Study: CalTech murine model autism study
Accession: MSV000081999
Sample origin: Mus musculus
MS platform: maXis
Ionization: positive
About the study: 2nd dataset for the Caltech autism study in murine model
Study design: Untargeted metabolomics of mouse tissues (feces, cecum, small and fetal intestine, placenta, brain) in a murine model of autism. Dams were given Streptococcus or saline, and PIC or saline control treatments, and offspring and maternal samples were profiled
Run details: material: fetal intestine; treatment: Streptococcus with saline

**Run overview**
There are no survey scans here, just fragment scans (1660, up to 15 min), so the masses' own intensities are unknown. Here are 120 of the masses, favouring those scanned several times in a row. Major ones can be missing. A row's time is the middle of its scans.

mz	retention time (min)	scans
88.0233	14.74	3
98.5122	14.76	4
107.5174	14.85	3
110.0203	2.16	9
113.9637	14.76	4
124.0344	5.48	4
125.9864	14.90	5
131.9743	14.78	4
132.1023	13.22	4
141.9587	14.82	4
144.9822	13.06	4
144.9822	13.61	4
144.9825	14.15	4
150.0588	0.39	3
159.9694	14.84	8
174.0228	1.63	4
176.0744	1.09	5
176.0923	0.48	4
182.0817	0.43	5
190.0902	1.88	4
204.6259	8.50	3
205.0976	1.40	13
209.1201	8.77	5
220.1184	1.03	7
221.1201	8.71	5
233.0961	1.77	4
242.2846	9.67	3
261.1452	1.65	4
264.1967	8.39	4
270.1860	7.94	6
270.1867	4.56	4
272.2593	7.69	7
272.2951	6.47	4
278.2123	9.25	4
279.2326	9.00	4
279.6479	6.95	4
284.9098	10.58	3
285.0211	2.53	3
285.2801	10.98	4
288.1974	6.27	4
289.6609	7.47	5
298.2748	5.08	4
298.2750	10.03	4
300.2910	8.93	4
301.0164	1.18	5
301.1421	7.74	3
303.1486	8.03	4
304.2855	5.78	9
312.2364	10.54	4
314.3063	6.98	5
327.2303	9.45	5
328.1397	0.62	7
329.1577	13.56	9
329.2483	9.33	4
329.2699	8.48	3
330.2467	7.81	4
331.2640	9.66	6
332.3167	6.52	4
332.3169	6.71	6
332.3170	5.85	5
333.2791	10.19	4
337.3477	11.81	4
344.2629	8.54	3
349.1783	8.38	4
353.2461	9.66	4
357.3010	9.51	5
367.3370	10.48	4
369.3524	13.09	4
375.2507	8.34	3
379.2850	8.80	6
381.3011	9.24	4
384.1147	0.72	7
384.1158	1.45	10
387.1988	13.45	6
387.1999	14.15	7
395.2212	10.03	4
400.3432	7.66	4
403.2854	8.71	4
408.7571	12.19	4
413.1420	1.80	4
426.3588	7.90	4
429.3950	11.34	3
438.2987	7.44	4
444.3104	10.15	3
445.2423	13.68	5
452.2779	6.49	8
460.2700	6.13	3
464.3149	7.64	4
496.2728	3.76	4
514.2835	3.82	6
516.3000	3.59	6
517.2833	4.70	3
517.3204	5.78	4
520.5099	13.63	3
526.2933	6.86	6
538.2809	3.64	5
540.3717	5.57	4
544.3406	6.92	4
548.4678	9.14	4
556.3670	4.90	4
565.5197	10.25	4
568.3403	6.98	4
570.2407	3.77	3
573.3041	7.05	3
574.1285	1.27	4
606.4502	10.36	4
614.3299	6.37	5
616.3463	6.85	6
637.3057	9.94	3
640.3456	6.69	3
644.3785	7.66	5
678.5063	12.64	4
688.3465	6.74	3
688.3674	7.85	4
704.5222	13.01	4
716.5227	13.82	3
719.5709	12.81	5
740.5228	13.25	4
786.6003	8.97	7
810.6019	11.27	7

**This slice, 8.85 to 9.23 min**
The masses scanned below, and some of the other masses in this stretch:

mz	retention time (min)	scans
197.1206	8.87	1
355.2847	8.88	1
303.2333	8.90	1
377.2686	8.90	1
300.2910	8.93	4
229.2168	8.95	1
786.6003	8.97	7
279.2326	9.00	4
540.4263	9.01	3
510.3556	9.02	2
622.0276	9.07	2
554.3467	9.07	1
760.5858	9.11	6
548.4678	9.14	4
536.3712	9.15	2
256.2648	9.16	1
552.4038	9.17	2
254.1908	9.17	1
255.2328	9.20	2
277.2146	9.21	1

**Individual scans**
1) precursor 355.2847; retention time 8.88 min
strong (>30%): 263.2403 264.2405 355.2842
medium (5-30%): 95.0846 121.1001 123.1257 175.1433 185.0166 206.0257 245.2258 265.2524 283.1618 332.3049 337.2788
The ion is C21H39O4+.

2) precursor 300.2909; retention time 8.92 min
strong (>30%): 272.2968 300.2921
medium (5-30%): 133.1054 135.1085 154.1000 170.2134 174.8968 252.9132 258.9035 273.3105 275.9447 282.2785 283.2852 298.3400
The ion is C18H38NO2+.

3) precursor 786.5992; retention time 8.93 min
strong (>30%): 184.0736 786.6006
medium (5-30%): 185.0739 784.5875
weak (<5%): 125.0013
phosphatidylcholine; PC 36:2; C44H84NO8P; [M+H]+.
Peaks: m/z 184.0736 C5H15NO4P+; m/z 786.6006 precursor

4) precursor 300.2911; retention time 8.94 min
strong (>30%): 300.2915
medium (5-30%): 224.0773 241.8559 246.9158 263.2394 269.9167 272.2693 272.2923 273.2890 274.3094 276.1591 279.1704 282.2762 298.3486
Ion formula probably C18H38NO2+.

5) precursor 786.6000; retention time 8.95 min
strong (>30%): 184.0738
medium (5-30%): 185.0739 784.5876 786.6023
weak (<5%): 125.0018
Fragments are those of a phosphatidylcholine. Mass fits PC 36:2, C44H84NO8P, as [M+H]+. Sum composition; the individual chains are not resolved.
Peaks: m/z 184.0738 C5H15NO4P+; m/z 786.6023 precursor

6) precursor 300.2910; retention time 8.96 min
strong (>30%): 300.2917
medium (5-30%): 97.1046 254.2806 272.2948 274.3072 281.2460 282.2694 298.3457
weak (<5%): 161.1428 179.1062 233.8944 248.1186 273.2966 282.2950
Ion formula probably C18H38NO2+.

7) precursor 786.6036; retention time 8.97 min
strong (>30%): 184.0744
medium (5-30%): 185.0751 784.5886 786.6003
Fragments are those of a phosphatidylcholine. Mass fits PC 36:2, C44H84NO8P, as [M+H]+.
Peaks: m/z 184.0744 C5H15NO4P+; m/z 786.6003 precursor

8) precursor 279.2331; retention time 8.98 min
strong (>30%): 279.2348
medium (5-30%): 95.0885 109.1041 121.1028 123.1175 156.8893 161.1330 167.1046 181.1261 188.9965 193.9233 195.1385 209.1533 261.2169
Small ions: 161.1330 C12H17+, 123.1175 C9H15+.

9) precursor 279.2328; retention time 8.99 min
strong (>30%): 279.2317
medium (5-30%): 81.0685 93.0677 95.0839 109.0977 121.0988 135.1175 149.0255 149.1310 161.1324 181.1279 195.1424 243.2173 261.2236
The ion is C18H31O2+.

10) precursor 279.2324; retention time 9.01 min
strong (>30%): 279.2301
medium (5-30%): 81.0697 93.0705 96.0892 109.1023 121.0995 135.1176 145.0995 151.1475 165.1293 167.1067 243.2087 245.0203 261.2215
Precursor loses H2O to 261.2215. Small ions: 135.1176 C10H15+, 93.0705 C7H9+, 81.0697 C6H9+.

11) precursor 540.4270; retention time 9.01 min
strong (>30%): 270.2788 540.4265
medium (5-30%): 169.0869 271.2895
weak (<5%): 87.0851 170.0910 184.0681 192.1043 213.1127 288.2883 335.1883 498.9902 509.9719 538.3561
Ion formula probably C31H58NO6+. Confidence 0.55.
Peaks: m/z 169.0869 C9H13O3+; m/z 213.1127 C11H17O4+; m/z 270.2788 C17H36NO+; m/z 540.4265 precursor

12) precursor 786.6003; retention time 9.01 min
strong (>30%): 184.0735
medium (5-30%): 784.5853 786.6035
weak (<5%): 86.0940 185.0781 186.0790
PC 36:2, C44H84NO8P, [M+H]+; phosphatidylcholine by its class-specific fragments.
Peaks: m/z 184.0735 C5H15NO4P+; m/z 786.6035 precursor

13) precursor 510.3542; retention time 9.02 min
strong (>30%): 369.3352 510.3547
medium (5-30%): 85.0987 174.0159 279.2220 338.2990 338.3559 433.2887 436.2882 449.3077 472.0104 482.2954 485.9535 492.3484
LPE 20:0, C25H52NO7P, [M+H]+; lysophosphatidylethanolamine by its class-specific fragments. Branching and the place of the chain on the backbone are not determined.
Peaks: m/z 174.0159 C2H9NO6P+; m/z 492.3484 C25H51NO6P+ loss of H2O; m/z 510.3547 precursor

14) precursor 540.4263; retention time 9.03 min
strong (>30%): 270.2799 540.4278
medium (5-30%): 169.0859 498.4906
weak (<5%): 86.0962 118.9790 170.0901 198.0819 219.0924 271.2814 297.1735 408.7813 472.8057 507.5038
Ion formula probably C31H58NO6+. Confidence 0.55.
Peaks: m/z 86.0962 C5H12N+; m/z 169.0859 C9H13O3+; m/z 270.2799 C17H36NO+; m/z 540.4278 precursor

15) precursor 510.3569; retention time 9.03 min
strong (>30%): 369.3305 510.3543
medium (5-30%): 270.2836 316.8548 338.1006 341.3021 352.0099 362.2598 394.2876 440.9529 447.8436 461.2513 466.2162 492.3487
Ion formula probably C25H53NO7P+.

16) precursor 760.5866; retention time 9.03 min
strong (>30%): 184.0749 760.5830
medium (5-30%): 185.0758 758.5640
[M+H]+ of PC 34:1, C42H82NO8P (rule-based lipid annotation). Only the total of carbons and double bonds is known.

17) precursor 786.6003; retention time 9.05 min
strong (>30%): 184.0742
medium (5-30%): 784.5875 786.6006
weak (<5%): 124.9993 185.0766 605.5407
PC 36:2, C44H84NO8P, [M+H]+; phosphatidylcholine by its class-specific fragments.
Peaks: m/z 184.0742 C5H15NO4P+; m/z 786.6006 precursor

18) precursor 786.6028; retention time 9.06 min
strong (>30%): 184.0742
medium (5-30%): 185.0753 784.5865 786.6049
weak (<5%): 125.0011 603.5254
Lipid: PC 36:2 (C44H84NO8P, [M+H]+).
Peaks: m/z 184.0742 C5H15NO4P+; m/z 786.6049 precursor

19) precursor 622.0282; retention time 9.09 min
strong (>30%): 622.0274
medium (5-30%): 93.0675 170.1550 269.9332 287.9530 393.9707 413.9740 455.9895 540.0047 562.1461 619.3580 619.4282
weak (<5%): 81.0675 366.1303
Small ions: 170.1550 C10H20NO+.

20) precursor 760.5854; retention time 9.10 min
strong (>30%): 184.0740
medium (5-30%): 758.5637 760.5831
Lipid: PC 34:1 (C42H82NO8P, [M+H]+).
Peaks: m/z 184.0740 C5H15NO4P+; m/z 760.5831 precursor

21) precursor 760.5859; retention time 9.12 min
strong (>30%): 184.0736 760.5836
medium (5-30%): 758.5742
[M+H]+ of PC 34:1, C42H82NO8P (rule-based lipid annotation). Only the total of carbons and double bonds is known.
Peaks: m/z 184.0736 C5H15NO4P+; m/z 760.5836 precursor

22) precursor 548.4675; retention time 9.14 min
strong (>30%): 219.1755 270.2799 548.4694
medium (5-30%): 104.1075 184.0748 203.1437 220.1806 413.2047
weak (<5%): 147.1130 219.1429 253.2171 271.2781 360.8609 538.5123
Small ions: 147.1130 C6H15N2O2+, 104.1075 C5H14NO+.

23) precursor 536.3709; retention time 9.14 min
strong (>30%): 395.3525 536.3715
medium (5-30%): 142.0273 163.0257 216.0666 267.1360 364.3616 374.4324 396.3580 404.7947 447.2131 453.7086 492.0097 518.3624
Fragments are those of a lysophosphatidylethanolamine. Mass fits LPE 22:1, C27H54NO7P, as [M+H]+.
Peaks: m/z 142.0273 C2H9NO4P+; m/z 267.1360 C11H24O5P+; m/z 395.3525 C25H47O3+ loss of C2H8NO4P; m/z 518.3624 C27H53NO6P+ loss of H2O; m/z 536.3715 precursor

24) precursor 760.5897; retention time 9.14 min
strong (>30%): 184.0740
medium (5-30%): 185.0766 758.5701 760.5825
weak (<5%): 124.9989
[M+H]+ of PC 34:1, C42H82NO8P (rule-based lipid annotation).
Peaks: m/z 184.0740 C5H15NO4P+; m/z 760.5825 precursor

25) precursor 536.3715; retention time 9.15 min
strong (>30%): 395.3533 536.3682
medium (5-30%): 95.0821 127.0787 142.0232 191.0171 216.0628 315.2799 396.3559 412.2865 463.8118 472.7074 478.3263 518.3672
LPE 22:1, C27H54NO7P, [M+H]+; lysophosphatidylethanolamine by its class-specific fragments.
Peaks: m/z 216.0628 C5H15NO6P+; m/z 395.3533 C25H47O3+ loss of C2H8NO4P; m/z 536.3682 precursor

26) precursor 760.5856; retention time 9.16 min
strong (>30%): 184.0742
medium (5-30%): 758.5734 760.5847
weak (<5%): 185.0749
Level 3: PC 34:1 | C42H82NO8P | [M+H]+.
Peaks: m/z 184.0742 C5H15NO4P+; m/z 760.5847 precursor

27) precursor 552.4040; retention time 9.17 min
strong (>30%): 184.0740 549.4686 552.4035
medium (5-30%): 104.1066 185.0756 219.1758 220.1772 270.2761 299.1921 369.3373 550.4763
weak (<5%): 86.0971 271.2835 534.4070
lysophosphatidylcholine; LPC 20:0; C28H58NO7P; [M+H]+. Branching and the place of the chain on the backbone are not determined.
Peaks: m/z 86.0971 C5H12N+; m/z 104.1066 C5H14NO+; m/z 184.0740 C5H15NO4P+; m/z 219.1758 C15H23O+; m/z 369.3373 C23H45O3+ loss of C5H14NO4P; m/z 552.4035 precursor

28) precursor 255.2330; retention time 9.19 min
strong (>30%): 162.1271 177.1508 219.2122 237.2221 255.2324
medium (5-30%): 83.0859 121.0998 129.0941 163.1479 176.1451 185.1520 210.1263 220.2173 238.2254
The ion is C16H31O2+. This scan alone may not settle the call.

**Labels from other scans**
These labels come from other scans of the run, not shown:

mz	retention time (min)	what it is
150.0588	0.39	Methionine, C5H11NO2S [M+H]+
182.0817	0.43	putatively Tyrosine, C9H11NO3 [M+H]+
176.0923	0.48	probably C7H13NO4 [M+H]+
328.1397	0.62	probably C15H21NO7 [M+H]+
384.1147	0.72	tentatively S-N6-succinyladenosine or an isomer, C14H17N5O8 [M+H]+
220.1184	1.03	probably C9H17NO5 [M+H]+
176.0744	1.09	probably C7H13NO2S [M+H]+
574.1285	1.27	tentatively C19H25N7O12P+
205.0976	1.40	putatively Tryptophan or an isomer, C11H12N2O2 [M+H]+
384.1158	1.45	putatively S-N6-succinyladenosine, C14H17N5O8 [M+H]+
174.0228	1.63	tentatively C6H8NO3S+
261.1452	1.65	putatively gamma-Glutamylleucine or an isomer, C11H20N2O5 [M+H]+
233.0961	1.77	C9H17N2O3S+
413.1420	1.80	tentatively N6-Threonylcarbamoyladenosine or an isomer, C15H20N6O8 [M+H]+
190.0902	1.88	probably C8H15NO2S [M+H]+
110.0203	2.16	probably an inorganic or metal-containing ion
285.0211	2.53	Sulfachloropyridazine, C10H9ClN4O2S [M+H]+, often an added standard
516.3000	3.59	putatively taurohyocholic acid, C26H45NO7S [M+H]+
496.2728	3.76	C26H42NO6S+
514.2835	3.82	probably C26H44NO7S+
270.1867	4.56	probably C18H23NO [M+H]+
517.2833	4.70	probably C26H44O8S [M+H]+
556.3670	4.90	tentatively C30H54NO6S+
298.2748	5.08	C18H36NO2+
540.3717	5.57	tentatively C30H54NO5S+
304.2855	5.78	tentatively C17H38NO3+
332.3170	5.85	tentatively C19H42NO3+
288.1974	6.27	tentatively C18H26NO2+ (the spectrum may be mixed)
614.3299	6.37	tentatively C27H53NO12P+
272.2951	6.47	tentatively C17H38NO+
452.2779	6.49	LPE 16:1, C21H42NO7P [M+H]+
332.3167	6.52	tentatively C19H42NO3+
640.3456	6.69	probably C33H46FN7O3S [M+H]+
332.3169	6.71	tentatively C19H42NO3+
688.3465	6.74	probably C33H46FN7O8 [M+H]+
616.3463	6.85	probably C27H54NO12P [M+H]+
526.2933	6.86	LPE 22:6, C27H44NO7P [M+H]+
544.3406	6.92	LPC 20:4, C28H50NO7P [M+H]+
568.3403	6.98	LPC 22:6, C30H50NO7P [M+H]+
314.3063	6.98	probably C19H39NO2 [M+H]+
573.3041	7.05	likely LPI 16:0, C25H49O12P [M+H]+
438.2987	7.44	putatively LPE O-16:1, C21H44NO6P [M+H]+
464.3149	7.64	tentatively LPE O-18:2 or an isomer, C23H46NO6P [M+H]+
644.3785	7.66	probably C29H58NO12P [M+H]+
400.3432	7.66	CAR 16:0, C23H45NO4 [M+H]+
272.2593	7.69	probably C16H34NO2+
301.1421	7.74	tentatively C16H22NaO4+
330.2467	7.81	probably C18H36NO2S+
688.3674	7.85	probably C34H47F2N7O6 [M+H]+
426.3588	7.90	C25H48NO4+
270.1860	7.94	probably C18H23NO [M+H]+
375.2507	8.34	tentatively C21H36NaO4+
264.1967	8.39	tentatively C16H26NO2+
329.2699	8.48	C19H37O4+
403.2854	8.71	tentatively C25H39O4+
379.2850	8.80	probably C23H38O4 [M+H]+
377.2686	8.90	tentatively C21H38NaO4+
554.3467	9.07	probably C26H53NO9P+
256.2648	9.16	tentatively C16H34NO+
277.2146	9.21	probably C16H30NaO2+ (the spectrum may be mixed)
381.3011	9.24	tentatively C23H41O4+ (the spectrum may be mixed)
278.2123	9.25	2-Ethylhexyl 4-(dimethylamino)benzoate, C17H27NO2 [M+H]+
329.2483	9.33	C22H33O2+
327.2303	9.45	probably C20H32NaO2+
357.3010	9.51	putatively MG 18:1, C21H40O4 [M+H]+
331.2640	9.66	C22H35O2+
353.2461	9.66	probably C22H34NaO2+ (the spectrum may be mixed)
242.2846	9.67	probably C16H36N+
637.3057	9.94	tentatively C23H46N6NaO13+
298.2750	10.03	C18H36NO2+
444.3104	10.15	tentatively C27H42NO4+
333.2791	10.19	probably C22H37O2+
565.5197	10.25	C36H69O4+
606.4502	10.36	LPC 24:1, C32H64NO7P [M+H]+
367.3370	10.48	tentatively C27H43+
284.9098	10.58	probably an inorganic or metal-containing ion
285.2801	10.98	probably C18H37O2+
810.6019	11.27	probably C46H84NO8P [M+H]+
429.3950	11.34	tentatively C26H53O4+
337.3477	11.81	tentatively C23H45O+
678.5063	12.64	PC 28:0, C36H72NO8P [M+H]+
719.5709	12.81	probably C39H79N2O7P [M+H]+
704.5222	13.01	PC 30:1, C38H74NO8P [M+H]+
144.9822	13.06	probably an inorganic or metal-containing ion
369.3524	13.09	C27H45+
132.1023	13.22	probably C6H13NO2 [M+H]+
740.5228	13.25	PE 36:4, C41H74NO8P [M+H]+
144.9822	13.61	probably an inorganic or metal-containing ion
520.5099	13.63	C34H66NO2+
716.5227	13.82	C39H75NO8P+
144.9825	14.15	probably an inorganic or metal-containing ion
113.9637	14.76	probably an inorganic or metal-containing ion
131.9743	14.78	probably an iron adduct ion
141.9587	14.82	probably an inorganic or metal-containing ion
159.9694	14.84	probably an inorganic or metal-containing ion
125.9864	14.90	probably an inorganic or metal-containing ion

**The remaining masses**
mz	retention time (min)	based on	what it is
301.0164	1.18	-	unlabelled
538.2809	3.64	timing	probably [M+Na]+ of the molecule that gives 516.3000 (putatively taurohyocholic acid)
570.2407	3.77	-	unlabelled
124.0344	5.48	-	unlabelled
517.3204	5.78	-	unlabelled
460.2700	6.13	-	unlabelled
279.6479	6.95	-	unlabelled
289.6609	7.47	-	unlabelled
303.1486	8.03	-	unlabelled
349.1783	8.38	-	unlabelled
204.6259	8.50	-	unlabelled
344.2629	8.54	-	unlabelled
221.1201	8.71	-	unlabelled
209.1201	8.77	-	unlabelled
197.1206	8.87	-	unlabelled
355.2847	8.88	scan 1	probably C21H39O4+
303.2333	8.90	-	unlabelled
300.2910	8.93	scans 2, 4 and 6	probably C18H38NO2+
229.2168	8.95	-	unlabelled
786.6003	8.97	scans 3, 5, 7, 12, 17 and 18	PC 36:2, C44H84NO8P [M+H]+
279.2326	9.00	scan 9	probably C18H31O2+
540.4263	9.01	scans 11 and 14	tentatively C31H58NO6+
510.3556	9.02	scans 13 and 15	LPE 20:0, C25H52NO7P [M+H]+
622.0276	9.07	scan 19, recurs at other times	unlabelled (perhaps background, or a peak's tail)
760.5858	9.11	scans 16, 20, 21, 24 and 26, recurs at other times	PC 34:1, C42H82NO8P [M+H]+ (perhaps background, or a peak's tail)
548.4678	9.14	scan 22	unlabelled
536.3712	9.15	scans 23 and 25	LPE 22:1, C27H54NO7P [M+H]+
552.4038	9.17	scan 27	LPC 20:0, C28H58NO7P [M+H]+
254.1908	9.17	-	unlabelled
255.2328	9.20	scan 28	probably C16H31O2+
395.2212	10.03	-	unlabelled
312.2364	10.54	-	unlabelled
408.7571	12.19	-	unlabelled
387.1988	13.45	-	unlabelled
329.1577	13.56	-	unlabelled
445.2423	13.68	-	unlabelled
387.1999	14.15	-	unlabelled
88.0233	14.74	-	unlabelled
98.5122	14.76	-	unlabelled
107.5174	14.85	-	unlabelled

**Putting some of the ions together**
- At 3.59 min, 2 masses probably come from one molecule, putatively taurohyocholic acid (C26H45NO7S): 516.3000 [M+H]+ and 538.2809 [M+Na]+.